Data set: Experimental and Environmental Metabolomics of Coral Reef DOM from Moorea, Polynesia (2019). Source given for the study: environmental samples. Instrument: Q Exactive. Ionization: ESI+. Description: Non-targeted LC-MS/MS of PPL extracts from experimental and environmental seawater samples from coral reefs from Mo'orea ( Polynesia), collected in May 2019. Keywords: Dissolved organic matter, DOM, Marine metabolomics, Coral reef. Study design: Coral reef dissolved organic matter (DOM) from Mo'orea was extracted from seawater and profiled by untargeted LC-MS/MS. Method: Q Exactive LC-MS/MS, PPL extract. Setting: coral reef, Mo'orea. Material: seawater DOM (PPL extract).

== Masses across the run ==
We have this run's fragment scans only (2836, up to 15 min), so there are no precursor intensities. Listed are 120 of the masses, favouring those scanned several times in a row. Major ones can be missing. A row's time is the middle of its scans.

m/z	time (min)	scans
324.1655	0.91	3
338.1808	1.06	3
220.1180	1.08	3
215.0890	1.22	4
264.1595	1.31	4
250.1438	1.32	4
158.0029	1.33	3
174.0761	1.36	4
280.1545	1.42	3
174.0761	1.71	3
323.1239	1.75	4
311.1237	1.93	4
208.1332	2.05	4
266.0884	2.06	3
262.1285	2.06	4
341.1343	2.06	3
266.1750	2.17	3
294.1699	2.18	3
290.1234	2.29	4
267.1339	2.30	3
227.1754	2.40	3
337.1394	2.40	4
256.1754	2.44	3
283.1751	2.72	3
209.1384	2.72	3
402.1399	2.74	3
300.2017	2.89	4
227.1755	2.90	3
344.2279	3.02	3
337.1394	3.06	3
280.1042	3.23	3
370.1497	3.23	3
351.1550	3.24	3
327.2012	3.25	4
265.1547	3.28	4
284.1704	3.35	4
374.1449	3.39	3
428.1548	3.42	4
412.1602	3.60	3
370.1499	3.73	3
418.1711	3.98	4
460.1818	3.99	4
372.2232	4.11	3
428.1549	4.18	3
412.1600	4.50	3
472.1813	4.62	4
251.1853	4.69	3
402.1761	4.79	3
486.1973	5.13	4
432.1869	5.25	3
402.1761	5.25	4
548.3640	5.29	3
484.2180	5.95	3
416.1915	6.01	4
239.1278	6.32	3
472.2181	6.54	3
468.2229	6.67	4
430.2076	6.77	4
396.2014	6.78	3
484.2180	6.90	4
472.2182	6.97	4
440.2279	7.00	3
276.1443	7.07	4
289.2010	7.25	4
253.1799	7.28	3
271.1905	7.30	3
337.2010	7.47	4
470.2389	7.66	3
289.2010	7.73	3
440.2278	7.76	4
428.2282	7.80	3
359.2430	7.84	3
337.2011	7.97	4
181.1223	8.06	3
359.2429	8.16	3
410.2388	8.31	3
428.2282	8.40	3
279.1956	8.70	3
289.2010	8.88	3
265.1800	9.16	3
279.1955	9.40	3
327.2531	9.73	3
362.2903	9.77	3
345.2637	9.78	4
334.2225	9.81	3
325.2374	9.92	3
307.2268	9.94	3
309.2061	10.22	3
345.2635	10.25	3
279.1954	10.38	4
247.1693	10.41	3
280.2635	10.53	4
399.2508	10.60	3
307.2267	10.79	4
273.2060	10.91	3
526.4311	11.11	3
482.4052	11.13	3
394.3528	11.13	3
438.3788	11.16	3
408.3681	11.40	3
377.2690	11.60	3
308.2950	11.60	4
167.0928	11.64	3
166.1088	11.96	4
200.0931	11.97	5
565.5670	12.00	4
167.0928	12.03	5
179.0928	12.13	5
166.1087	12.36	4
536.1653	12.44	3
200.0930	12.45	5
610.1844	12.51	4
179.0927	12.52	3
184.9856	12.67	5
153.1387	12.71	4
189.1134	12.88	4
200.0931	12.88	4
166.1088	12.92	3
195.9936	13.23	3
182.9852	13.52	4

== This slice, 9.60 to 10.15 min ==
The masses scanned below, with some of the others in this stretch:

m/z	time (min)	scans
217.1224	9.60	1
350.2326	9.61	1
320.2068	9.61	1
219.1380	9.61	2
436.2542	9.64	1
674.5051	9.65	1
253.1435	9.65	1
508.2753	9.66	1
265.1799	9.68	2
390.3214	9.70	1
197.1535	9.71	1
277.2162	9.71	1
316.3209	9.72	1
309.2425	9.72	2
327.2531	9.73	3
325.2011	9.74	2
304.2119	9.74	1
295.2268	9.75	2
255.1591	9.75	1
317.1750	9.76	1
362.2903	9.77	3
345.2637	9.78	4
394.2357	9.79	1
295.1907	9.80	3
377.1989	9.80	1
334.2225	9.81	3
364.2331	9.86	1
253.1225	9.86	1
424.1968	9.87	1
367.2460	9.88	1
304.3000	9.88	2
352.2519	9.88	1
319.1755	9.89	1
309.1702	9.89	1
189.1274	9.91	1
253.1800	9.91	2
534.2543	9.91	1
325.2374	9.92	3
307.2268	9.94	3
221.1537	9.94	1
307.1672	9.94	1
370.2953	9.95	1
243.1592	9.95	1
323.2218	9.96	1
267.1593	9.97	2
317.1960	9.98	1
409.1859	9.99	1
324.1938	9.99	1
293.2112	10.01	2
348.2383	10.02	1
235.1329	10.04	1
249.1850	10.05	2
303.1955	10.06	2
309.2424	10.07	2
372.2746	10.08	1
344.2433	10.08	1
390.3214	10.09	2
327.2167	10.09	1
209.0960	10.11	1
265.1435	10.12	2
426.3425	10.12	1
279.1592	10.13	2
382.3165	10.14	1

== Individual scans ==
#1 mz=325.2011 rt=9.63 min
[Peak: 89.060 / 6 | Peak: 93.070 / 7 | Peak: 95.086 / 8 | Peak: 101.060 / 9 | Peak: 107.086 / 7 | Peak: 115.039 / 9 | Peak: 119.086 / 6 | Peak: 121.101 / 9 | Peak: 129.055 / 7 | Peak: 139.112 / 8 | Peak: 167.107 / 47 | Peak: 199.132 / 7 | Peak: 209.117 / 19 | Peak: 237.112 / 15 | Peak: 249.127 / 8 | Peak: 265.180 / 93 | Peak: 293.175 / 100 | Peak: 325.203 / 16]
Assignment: C18H29O5+; most likely C18H28O5 as [M+H]+. No structure assigned.
Peak assignments: 325.203: C18H29O5+ precursor; 293.175: C17H25O4+ (CH4O lost); 265.180: C16H25O3+ (C2H4O2 lost); 237.112: C13H17O4+ (C5H12O lost); 209.117: C12H17O3+; 199.132: C11H19O3+; 167.107: C10H15O2+; 139.112: C9H15O+; 129.055: C6H9O3+; 121.101: C9H13+; 119.086: C9H11+; 115.039: C5H7O3+; 107.086: C8H11+; 101.060: C5H9O2+; 95.086: C7H11+; 93.070: C7H9+

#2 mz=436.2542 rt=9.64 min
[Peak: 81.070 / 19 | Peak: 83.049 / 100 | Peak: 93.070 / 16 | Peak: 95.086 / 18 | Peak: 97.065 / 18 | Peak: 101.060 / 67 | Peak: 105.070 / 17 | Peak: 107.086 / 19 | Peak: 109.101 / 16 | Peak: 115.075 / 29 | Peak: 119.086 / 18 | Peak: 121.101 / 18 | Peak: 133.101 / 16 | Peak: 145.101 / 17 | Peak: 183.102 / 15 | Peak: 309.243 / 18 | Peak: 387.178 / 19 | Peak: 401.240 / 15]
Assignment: Ion formula probably C20H38NO9+. Another ion of the same compound would help confirm this.
Peak assignments: 309.243: C19H33O3+; 183.102: C10H15O3+; 145.101: C11H13+; 133.101: C10H13+; 121.101: C9H13+; 119.086: C9H11+; 115.075: C6H11O2+; 109.101: C8H13+; 107.086: C8H11+; 105.070: C8H9+; 101.060: C5H9O2+; 97.065: C6H9O+; 95.086: C7H11+; 93.070: C7H9+; 83.049: C5H7O+; 81.070: C6H9+

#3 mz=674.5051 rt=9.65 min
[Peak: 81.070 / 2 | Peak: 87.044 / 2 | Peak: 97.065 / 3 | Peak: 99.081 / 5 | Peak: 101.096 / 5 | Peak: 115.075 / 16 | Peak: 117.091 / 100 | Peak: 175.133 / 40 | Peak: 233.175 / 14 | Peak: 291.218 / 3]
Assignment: [M+NH4]+ of C33H68O12, probably PPG (11), CC(O)COC(C)COC(C)COC(C)COC(C)COC(C)COC(C)COC(C)COC(C)COC(C)COC(C)CO. Class: Organooxygen compounds.
Peak assignments: 233.175: C12H25O4+; 175.133: C9H19O3+; 117.091: C6H13O2+; 115.075: C6H11O2+; 101.096: C6H13O+; 99.081: C6H11O+
Ranked candidates for C33H68O12 [M+NH4]+: PPG (11), CC(O)COC(C)COC(C)COC(C)COC(C)COC(C)COC(C)COC(C)COC(C)COC(C)COC(C)CO: 0.71; not listed: 0.29

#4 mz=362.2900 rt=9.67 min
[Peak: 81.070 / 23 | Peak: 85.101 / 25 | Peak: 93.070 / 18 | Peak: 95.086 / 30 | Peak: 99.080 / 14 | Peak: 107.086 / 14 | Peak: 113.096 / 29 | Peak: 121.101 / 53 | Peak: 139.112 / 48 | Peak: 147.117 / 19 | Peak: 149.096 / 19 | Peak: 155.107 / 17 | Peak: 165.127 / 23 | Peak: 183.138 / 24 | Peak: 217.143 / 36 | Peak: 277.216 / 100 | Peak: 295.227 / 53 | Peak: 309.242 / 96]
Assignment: A weak lead: FA 18:1;O3 methyl ester, C19H36O5, [M+NH4]+.
Peak assignments: 309.242: C19H33O3+ (2 H2O + NH3 lost); 295.227: C18H31O3+; 277.216: C18H29O2+; 217.143: C11H21O4+; 183.138: C11H19O2+; 165.127: C11H17O+; 155.107: C9H15O2+; 149.096: C10H13O+; 147.117: C11H15+; 139.112: C9H15O+; 121.101: C9H13+; 113.096: C7H13O+; 107.086: C8H11+; 99.080: C6H11O+; 95.086: C7H11+; 93.070: C7H9+; 85.101: C6H13+; 81.070: C6H9+

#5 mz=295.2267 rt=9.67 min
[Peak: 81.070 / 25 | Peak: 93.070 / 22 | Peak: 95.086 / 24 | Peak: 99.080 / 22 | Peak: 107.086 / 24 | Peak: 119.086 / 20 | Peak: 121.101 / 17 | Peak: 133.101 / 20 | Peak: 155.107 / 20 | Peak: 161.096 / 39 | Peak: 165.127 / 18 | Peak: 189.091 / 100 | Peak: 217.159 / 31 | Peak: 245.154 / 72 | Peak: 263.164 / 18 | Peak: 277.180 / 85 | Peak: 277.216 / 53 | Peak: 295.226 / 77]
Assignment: Ion formula probably C18H31O3+.
Peak assignments: 295.226: C18H31O3+ precursor; 277.216: C18H29O2+ (H2O lost); 217.159: C15H21O+; 165.127: C11H17O+; 161.096: C11H13O+; 155.107: C9H15O2+; 133.101: C10H13+; 121.101: C9H13+; 119.086: C9H11+; 107.086: C8H11+; 99.080: C6H11O+; 95.086: C7H11+; 93.070: C7H9+; 81.070: C6H9+

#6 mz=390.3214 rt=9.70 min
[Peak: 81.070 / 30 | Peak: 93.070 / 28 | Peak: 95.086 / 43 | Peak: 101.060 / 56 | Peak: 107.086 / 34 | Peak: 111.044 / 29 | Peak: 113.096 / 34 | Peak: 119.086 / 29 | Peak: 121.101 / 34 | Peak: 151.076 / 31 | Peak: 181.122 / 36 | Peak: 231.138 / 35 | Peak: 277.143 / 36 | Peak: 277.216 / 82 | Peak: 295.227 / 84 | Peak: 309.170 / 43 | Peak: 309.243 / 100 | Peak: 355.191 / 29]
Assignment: Ion formula probably C21H44NO5+. A better scan would help confirm this.
Peak assignments: 309.243: C19H33O3+; 295.227: C18H31O3+; 277.216: C18H29O2+; 181.122: C11H17O2+; 151.076: C9H11O2+; 121.101: C9H13+; 119.086: C9H11+; 113.096: C7H13O+; 111.044: C6H7O2+; 107.086: C8H11+; 101.060: C5H9O2+; 95.086: C7H11+; 93.070: C7H9+; 81.070: C6H9+

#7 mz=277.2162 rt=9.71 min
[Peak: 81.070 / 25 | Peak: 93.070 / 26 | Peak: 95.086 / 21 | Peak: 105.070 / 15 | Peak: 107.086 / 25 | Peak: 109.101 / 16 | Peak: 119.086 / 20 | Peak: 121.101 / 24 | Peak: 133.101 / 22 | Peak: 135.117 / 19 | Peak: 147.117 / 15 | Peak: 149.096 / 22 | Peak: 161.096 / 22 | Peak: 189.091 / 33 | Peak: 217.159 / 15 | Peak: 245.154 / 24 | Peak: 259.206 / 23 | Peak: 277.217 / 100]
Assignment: The ion is C18H29O2+.
Peak assignments: 277.217: C18H29O2+ precursor; 259.206: C18H27O+ (H2O lost); 217.159: C15H21O+ (C3H8O lost); 161.096: C11H13O+; 149.096: C10H13O+; 147.117: C11H15+; 135.117: C10H15+; 133.101: C10H13+; 121.101: C9H13+; 119.086: C9H11+; 109.101: C8H13+; 107.086: C8H11+; 105.070: C8H9+; 95.086: C7H11+; 93.070: C7H9+; 81.070: C6H9+

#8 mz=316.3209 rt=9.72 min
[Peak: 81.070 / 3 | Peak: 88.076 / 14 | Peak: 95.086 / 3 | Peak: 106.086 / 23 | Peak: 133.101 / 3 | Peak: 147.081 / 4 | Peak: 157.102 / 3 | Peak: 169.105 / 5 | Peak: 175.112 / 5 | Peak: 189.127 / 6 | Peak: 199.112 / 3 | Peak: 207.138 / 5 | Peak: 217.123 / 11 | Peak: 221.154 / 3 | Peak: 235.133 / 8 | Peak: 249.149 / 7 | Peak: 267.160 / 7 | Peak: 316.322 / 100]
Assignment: Ion formula probably C19H42NO2+. A better scan would help confirm this.

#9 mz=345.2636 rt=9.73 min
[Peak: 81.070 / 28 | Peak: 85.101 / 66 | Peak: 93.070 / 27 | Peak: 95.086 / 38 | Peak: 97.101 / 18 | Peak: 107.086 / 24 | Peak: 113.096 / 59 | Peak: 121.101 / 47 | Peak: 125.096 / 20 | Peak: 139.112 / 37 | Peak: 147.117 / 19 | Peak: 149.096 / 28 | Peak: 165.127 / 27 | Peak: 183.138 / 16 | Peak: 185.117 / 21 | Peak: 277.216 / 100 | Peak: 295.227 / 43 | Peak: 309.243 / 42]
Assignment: Elutes with scan 4, and together they fit one molecule, C19H36O5, as [M+NH4]+ there and [M+H]+ here. A weak lead: FA 18:1;O3 methyl ester, C19H36O5, [M+H]+.
Peak assignments: 309.243: C19H33O3+ (2 H2O lost); 295.227: C18H31O3+; 277.216: C18H29O2+; 185.117: C10H17O3+; 183.138: C11H19O2+; 165.127: C11H17O+; 149.096: C10H13O+; 147.117: C11H15+; 139.112: C9H15O+; 125.096: C8H13O+; 121.101: C9H13+; 113.096: C7H13O+; 107.086: C8H11+; 97.101: C7H13+; 95.086: C7H11+; 93.070: C7H9+; 85.101: C6H13+; 81.070: C6H9+

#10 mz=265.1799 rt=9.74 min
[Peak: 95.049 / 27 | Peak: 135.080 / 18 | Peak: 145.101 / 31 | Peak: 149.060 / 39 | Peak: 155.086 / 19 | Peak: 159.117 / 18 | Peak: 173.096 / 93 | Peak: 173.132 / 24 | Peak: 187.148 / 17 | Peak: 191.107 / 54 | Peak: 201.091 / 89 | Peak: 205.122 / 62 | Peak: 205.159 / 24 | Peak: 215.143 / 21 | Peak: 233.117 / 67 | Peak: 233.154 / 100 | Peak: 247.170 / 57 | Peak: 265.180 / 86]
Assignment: C16H25O3+; most likely C16H24O3 as [M+H]+. No structure assigned.
Peak assignments: 265.180: C16H25O3+ precursor; 247.170: C16H23O2+ (H2O lost); 233.154: C15H21O2+ (CH4O lost); 215.143: C15H19O+; 205.159: C14H21O+ (C2H4O2 lost); 205.122: C13H17O2+ (C3H8O lost); 191.107: C12H15O2+ (C4H10O lost); 187.148: C14H19+ (C2H6O3 lost); 173.132: C13H17+ (C3H8O3 lost); 159.117: C12H15+; 149.060: C9H9O2+; 145.101: C11H13+; 135.080: C9H11O+; 95.049: C6H7O+

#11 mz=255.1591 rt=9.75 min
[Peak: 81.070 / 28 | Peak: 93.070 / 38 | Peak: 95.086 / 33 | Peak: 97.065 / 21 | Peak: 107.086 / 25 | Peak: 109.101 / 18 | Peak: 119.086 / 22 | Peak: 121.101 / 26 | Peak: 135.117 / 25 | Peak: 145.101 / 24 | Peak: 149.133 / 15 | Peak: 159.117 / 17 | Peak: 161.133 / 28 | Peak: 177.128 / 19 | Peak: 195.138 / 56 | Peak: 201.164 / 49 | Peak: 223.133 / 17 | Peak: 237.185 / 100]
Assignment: Ion formula probably C14H23O4+.
Peak assignments: 223.133: C13H19O3+ (CH4O lost); 195.138: C12H19O2+ (C2H4O2 lost); 177.128: C12H17O+ (C2H6O3 lost); 161.133: C12H17+ (C2H6O4 lost); 159.117: C12H15+; 149.133: C11H17+; 145.101: C11H13+; 135.117: C10H15+; 121.101: C9H13+; 119.086: C9H11+; 109.101: C8H13+; 107.086: C8H11+; 97.065: C6H9O+; 95.086: C7H11+; 93.070: C7H9+; 81.070: C6H9+

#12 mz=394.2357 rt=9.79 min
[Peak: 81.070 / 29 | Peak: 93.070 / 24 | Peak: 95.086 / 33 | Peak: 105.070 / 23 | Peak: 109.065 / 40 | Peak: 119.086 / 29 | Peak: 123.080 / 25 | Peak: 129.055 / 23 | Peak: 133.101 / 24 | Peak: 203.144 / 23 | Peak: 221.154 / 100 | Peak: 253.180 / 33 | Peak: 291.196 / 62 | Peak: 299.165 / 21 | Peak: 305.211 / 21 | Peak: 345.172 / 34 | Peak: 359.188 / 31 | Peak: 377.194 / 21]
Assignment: Ion formula probably C19H37ClNO5+. A better scan would help confirm this.
Peak assignments: 299.165: C16H26ClNO2+•; 203.144: C14H19O+; 133.101: C10H13+; 129.055: C6H9O3+; 123.080: C8H11O+; 119.086: C9H11+; 109.065: C7H9O+; 105.070: C8H9+; 95.086: C7H11+; 93.070: C7H9+; 81.070: C6H9+

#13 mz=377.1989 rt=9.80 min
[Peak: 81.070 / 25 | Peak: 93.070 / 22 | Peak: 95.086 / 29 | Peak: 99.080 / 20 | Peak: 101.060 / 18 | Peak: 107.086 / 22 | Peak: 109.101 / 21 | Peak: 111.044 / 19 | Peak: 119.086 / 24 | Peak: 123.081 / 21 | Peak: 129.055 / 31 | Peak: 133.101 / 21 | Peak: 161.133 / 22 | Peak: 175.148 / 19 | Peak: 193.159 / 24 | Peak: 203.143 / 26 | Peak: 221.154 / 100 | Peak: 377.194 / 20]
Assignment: Ion formula probably C18H33O6S+. A better scan would help confirm this.
Peak assignments: 221.154: C14H21O2+; 203.143: C14H19O+; 193.159: C13H21O+; 175.148: C13H19+; 161.133: C12H17+; 133.101: C10H13+; 129.055: C6H9O3+; 123.081: C8H11O+; 119.086: C9H11+; 111.044: C6H7O2+; 109.101: C8H13+; 107.086: C8H11+; 101.060: C5H9O2+; 99.080: C6H11O+; 95.086: C7H11+; 93.070: C7H9+; 81.070: C6H9+

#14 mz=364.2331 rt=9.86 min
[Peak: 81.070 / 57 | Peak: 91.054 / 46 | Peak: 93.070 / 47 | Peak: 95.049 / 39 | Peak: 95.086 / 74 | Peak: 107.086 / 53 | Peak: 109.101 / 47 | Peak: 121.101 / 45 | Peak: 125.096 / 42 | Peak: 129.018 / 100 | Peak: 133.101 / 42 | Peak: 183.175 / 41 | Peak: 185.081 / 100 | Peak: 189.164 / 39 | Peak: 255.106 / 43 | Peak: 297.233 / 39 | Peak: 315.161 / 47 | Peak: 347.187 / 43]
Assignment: C17H34NO7+; most likely C17H30O7 as [M+NH4]+. No structure assigned. A better scan would help confirm this.
Peak assignments: 189.164: C14H21+; 185.081: C9H13O4+; 183.175: C12H23O+; 133.101: C10H13+; 129.018: C5H5O4+; 125.096: C8H13O+; 121.101: C9H13+; 109.101: C8H13+; 107.086: C8H11+; 95.086: C7H11+; 95.049: C6H7O+; 93.070: C7H9+; 91.054: C7H7+; 81.070: C6H9+

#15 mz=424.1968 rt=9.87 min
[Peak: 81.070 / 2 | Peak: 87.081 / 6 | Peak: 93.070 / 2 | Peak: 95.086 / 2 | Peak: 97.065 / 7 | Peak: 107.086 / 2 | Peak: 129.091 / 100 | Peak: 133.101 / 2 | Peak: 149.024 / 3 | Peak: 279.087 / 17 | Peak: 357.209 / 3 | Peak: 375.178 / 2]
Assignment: Ion formula probably C21H30NO8+.
Peak assignments: 279.087: C14H15O6+; 129.091: C7H13O2+; 97.065: C6H9O+; 87.081: C5H11O+

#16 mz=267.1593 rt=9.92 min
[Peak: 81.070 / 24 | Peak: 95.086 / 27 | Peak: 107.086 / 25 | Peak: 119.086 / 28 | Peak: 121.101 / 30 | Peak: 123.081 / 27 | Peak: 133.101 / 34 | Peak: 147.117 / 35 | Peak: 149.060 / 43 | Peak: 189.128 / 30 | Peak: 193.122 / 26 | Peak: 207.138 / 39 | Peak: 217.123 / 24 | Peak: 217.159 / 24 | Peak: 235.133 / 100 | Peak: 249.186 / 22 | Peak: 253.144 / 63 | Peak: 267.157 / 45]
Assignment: C15H23O4+; most likely C15H22O4 as [M+H]+. No structure assigned.
Peak assignments: 267.157: C15H23O4+ precursor; 253.144: C14H21O4+ (CH2 lost); 235.133: C14H19O3+ (CH4O lost); 217.123: C14H17O2+; 207.138: C13H19O2+ (C2H4O2 lost); 193.122: C12H17O2+ (C3H6O2 lost); 189.128: C13H17O+ (C2H6O3 lost); 149.060: C9H9O2+; 147.117: C11H15+; 133.101: C10H13+; 123.081: C8H11O+; 121.101: C9H13+; 119.086: C9H11+; 107.086: C8H11+; 95.086: C7H11+; 81.070: C6H9+

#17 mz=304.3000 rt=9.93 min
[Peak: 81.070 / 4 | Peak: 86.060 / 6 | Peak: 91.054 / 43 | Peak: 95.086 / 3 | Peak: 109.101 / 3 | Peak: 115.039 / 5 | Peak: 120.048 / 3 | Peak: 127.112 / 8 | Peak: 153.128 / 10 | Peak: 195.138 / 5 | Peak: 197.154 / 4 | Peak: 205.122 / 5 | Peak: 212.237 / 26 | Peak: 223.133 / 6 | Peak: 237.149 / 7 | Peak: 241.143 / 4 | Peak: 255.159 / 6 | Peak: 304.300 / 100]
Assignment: Ion formula probably C21H38N+. Class: Benzene and substituted derivatives.
Peak assignments: 304.300: C21H38N+ precursor; 212.237: C14H30N+ (C7H8 lost); 109.101: C8H13+; 95.086: C7H11+; 91.054: C7H7+; 81.070: C6H9+

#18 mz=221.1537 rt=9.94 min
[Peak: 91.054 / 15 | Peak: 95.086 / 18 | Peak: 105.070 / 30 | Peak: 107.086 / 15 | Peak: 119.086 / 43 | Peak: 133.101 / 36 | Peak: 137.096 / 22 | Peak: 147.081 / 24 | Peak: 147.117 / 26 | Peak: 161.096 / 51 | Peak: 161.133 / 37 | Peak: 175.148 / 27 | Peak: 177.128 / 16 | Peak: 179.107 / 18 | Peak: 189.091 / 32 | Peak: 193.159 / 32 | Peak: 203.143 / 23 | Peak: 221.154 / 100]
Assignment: The ion is C14H21O2+.
Peak assignments: 221.154: C14H21O2+ precursor; 203.143: C14H19O+ (H2O lost); 193.159: C13H21O+ (CO lost); 179.107: C11H15O2+ (C3H6 lost); 177.128: C12H17O+ (C2H4O lost); 175.148: C13H19+ (CH2O2 lost); 161.133: C12H17+ (C2H4O2 lost); 161.096: C11H13O+ (C3H8O lost); 147.117: C11H15+ (C3H6O2 lost); 147.081: C10H11O+ (C4H10O lost); 137.096: C9H13O+ (C5H8O lost); 133.101: C10H13+ (C4H8O2 lost); 119.086: C9H11+; 107.086: C8H11+; 105.070: C8H9+; 95.086: C7H11+; 91.054: C7H7+

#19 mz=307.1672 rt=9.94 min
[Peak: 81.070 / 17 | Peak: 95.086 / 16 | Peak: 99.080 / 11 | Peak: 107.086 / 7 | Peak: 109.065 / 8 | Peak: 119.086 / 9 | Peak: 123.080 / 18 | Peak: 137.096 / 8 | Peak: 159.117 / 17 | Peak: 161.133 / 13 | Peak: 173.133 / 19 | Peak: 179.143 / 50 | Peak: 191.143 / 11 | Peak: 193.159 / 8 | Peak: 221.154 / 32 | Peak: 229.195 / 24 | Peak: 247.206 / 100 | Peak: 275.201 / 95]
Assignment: Fragments with one fitting formula: 173.133 C13H17+, 161.133 C12H17+, 159.117 C12H15+, 137.096 C9H13O+, 123.080 C8H11O+, 119.086 C9H11+, 109.065 C7H9O+, 107.086 C8H11+, 99.080 C6H11O+, 95.086 C7H11+, 81.070 C6H9+. No confident formula. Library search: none.

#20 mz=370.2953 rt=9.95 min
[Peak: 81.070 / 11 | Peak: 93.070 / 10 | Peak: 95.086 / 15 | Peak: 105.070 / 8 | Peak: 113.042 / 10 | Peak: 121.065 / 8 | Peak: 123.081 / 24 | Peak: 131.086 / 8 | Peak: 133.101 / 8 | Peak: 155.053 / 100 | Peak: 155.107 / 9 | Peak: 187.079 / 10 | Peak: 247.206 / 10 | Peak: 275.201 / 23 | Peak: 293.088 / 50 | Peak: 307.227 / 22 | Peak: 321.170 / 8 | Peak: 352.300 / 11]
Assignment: The ion is C21H40NO4+. A better scan would help confirm this. Much of the strong signal is not assigned to this ion.

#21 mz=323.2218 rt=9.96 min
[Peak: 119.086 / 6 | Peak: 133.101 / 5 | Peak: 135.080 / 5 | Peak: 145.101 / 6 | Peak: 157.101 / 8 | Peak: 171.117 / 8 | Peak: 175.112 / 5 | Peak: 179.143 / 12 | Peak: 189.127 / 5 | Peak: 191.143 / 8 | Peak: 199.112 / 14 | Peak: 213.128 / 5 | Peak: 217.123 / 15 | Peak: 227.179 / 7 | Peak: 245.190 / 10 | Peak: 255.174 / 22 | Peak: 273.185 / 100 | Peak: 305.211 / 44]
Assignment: The ion is C19H31O4+.
Peak assignments: 305.211: C19H29O3+ (H2O lost); 273.185: C18H25O2+; 255.174: C18H23O+; 245.190: C17H25O+ (C2H6O3 lost); 227.179: C17H23+; 191.143: C13H19O+; 189.127: C13H17O+; 179.143: C12H19O+; 175.112: C12H15O+; 171.117: C13H15+; 157.101: C12H13+; 145.101: C11H13+; 135.080: C9H11O+; 133.101: C10H13+; 119.086: C9H11+

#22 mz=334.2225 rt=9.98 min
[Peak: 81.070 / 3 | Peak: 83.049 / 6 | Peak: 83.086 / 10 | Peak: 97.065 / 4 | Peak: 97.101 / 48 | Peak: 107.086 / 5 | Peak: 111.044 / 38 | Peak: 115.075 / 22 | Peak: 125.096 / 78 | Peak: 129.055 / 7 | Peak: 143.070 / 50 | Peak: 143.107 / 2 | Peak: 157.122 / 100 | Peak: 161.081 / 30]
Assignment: The ion is C16H32NO6+. Class: Fatty Acyls.
Peak assignments: 161.081: C7H13O4+; 157.122: C9H17O2+; 143.070: C7H11O3+; 129.055: C6H9O3+; 125.096: C8H13O+; 115.075: C6H11O2+; 111.044: C6H7O2+; 107.086: C8H11+; 97.101: C7H13+; 83.086: C6H11+; 83.049: C5H7O+

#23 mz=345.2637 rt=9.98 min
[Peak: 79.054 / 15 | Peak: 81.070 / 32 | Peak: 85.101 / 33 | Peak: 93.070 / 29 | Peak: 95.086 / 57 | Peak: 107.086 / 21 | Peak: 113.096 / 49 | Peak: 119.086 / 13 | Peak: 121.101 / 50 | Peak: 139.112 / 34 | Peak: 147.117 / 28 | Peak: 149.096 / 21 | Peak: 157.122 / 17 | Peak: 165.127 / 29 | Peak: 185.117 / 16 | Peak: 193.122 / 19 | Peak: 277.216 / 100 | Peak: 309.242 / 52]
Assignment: This mass peaks at the same time as that of scan 4, and together they fit one molecule, C19H36O5, as [M+NH4]+ there and [M+H]+ here. A weak lead: FA 18:1;O3 methyl ester, C19H36O5, [M+H]+.
Peak assignments: 309.242: C19H33O3+ (2 H2O lost); 277.216: C18H29O2+; 185.117: C10H17O3+; 165.127: C11H17O+; 157.122: C9H17O2+; 149.096: C10H13O+; 147.117: C11H15+; 139.112: C9H15O+; 121.101: C9H13+; 119.086: C9H11+; 113.096: C7H13O+; 107.086: C8H11+; 95.086: C7H11+; 93.070: C7H9+; 85.101: C6H13+; 81.070: C6H9+; 79.054: C6H7+

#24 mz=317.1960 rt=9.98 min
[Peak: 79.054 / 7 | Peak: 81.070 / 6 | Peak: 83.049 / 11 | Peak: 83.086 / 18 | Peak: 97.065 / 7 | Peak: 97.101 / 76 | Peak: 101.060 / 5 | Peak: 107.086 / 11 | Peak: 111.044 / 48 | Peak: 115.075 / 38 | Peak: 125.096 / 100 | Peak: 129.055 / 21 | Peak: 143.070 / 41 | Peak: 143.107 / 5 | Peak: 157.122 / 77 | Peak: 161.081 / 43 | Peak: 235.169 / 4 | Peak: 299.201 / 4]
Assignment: C16H29O6+; most likely C16H28O6 as [M+H]+. No structure assigned. Class: Fatty Acyls.
Peak assignments: 235.169: C15H23O2+; 161.081: C7H13O4+; 157.122: C9H17O2+; 143.107: C8H15O2+; 143.070: C7H11O3+; 129.055: C6H9O3+; 125.096: C8H13O+; 115.075: C6H11O2+; 111.044: C6H7O2+; 107.086: C8H11+; 101.060: C5H9O2+; 97.101: C7H13+; 97.065: C6H9O+; 83.086: C6H11+; 83.049: C5H7O+; 81.070: C6H9+; 79.054: C6H7+

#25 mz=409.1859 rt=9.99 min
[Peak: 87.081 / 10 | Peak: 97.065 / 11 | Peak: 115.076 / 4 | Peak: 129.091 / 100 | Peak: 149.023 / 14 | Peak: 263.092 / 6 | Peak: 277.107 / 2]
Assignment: C21H29O8+; most likely C21H28O8 as [M+H]+. No structure assigned. Class: Carboxylic acids and derivatives.
Peak assignments: 263.092: C14H15O5+; 149.023: C8H5O3+; 129.091: C7H13O2+; 97.065: C6H9O+; 87.081: C5H11O+
Ranked candidates for C21H28O8 [M+H]+: COC(=O)CCCCCOC(=O)c1ccccc1C(=O)OCCCCCC(=O)O (in silico): 0.10; not listed: 0.90

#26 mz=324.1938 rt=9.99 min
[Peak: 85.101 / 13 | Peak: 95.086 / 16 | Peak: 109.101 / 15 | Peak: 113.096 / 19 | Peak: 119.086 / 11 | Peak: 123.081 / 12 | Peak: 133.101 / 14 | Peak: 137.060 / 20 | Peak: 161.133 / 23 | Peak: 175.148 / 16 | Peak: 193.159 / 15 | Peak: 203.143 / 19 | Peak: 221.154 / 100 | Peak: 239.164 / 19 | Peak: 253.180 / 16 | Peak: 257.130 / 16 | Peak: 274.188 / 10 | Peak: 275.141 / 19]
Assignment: Fragments with one fitting formula: 161.133 C12H17+, 137.060 C8H9O2+, 133.101 C10H13+, 123.081 C8H11O+, 119.086 C9H11+, 113.096 C7H13O+, 109.101 C8H13+, 95.086 C7H11+, 85.101 C6H13+. Tentative formulas, best first: C14H31NO5P+ 0.42. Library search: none.

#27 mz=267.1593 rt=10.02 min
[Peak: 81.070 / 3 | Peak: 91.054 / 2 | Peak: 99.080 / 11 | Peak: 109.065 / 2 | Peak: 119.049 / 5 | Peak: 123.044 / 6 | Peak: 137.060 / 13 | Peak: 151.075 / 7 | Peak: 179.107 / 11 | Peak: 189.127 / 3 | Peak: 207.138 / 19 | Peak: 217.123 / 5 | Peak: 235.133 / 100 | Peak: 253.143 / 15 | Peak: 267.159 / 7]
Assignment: C15H23O4+; most likely C15H22O4 as [M+H]+. No structure assigned.
Peak assignments: 267.159: C15H23O4+ precursor; 253.143: C14H21O4+ (CH2 lost); 235.133: C14H19O3+ (CH4O lost); 217.123: C14H17O2+; 207.138: C13H19O2+ (C2H4O2 lost); 179.107: C11H15O2+ (C4H8O2 lost); 151.075: C9H11O2+; 137.060: C8H9O2+; 123.044: C7H7O2+; 119.049: C8H7O+; 99.080: C6H11O+

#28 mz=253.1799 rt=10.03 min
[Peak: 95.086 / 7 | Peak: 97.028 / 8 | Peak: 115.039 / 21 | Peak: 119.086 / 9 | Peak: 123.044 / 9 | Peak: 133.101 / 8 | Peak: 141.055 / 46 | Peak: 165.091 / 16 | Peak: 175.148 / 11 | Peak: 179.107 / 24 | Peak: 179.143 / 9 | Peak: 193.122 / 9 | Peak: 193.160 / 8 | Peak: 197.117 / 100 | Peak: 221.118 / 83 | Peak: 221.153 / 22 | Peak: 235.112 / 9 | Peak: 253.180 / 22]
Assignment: C15H25O3+; most likely C15H24O3 as [M+H]+. No structure assigned.
Peak assignments: 253.180: C15H25O3+ precursor; 197.117: C11H17O3+ (C4H8 lost); 193.160: C13H21O+ (C2H4O2 lost); 193.122: C12H17O2+ (C3H8O lost); 179.143: C12H19O+ (C3H6O2 lost); 179.107: C11H15O2+ (C4H10O lost); 175.148: C13H19+ (C2H6O3 lost); 165.091: C10H13O2+ (C5H12O lost); 141.055: C7H9O3+; 133.101: C10H13+; 123.044: C7H7O2+; 119.086: C9H11+; 115.039: C5H7O3+; 97.028: C5H5O2+; 95.086: C7H11+

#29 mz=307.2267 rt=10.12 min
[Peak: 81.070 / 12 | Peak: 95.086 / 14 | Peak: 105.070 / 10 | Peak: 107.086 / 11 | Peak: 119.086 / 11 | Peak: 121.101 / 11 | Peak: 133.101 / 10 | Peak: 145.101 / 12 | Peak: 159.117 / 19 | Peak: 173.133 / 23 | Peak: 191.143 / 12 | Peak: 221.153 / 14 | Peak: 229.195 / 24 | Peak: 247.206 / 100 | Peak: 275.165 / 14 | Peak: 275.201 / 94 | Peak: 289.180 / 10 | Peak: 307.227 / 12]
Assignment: The ion is C19H31O3+.
Peak assignments: 307.227: C19H31O3+ precursor; 275.201: C18H27O2+ (CH4O lost); 247.206: C17H27O+ (C2H4O2 lost); 229.195: C17H25+ (C2H6O3 lost); 221.153: C14H21O2+ (C5H10O lost); 191.143: C13H19O+; 173.133: C13H17+; 159.117: C12H15+; 145.101: C11H13+; 133.101: C10H13+; 121.101: C9H13+; 119.086: C9H11+; 107.086: C8H11+; 105.070: C8H9+; 95.086: C7H11+; 81.070: C6H9+

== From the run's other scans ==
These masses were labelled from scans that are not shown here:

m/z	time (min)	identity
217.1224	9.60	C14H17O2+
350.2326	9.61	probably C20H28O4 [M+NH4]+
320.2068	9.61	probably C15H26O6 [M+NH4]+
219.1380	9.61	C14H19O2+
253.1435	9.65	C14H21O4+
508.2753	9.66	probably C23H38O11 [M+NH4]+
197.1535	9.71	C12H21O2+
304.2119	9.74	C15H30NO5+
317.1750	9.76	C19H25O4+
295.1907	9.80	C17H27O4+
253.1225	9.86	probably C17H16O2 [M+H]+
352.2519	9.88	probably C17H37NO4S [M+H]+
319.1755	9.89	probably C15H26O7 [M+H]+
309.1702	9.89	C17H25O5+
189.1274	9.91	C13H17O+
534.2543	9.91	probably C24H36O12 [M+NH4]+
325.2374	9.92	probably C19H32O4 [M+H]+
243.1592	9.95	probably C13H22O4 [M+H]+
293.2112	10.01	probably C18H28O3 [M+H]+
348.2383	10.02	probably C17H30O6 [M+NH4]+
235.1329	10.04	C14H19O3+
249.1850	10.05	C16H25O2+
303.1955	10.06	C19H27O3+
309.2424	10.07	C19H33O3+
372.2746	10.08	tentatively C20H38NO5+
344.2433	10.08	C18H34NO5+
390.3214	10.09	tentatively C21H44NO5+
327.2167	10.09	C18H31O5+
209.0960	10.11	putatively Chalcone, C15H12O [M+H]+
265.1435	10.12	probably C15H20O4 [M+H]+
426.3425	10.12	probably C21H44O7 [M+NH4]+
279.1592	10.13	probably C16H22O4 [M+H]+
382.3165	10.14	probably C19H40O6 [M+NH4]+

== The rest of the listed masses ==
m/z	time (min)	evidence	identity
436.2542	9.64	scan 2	tentatively C20H38NO9+
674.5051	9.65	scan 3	likely PPG (11), C33H68O12 [M+NH4]+, usually a lab contaminant
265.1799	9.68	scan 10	probably C16H24O3 [M+H]+
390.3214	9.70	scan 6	tentatively C21H44NO5+
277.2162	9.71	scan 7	C18H29O2+
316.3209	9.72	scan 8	tentatively C19H42NO2+
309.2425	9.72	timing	probably [M+H-2H2O]+ of the molecule that gives 345.2637 (tentatively FA 18:1;O3 methyl ester)
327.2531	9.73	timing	probably [M+H-H2O]+ of the molecule that gives 345.2637 (tentatively FA 18:1;O3 methyl ester)
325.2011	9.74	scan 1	probably C18H28O5 [M+H]+
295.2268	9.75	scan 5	tentatively C18H31O3+
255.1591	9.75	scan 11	tentatively C14H23O4+
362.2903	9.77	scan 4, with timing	probably [M+NH4]+ of the molecule that gives 345.2637 (tentatively FA 18:1;O3 methyl ester)
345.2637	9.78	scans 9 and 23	tentatively FA 18:1;O3 methyl ester, C19H36O5 [M+H]+
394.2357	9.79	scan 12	tentatively C19H37ClNO5+
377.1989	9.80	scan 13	tentatively C18H33O6S+
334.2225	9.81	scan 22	C16H32NO6+
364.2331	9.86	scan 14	probably C17H30O7 [M+NH4]+
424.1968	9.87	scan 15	tentatively C21H30NO8+
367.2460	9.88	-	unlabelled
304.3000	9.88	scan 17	tentatively C21H38N+
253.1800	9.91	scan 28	probably C15H24O3 [M+H]+
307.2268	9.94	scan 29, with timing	probably [M+H-H2O]+ of the molecule that gives 325.2374 (C19H32O4)
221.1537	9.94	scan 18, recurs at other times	C14H21O2+ (perhaps background, or a peak's tail)
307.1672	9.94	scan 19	unlabelled
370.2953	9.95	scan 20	probably C21H40NO4+ (the spectrum may be mixed)
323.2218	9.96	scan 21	C19H31O4+
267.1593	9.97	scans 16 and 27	probably C15H22O4 [M+H]+
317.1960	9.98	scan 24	probably C16H28O6 [M+H]+
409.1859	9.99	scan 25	probably C21H28O8 [M+H]+
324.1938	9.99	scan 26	unlabelled

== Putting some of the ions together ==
- At 9.78 min, 4 masses probably come from one molecule, tentatively FA 18:1;O3 methyl ester (C19H36O5): 345.2637 [M+H]+, 362.2903 [M+NH4]+, 327.2531 [M+H-H2O]+ and 309.2425 [M+H-2H2O]+.
- At 9.92 min, 2 masses probably come from one molecule, C19H32O4: 325.2374 [M+H]+ and 307.2268 [M+H-H2O]+.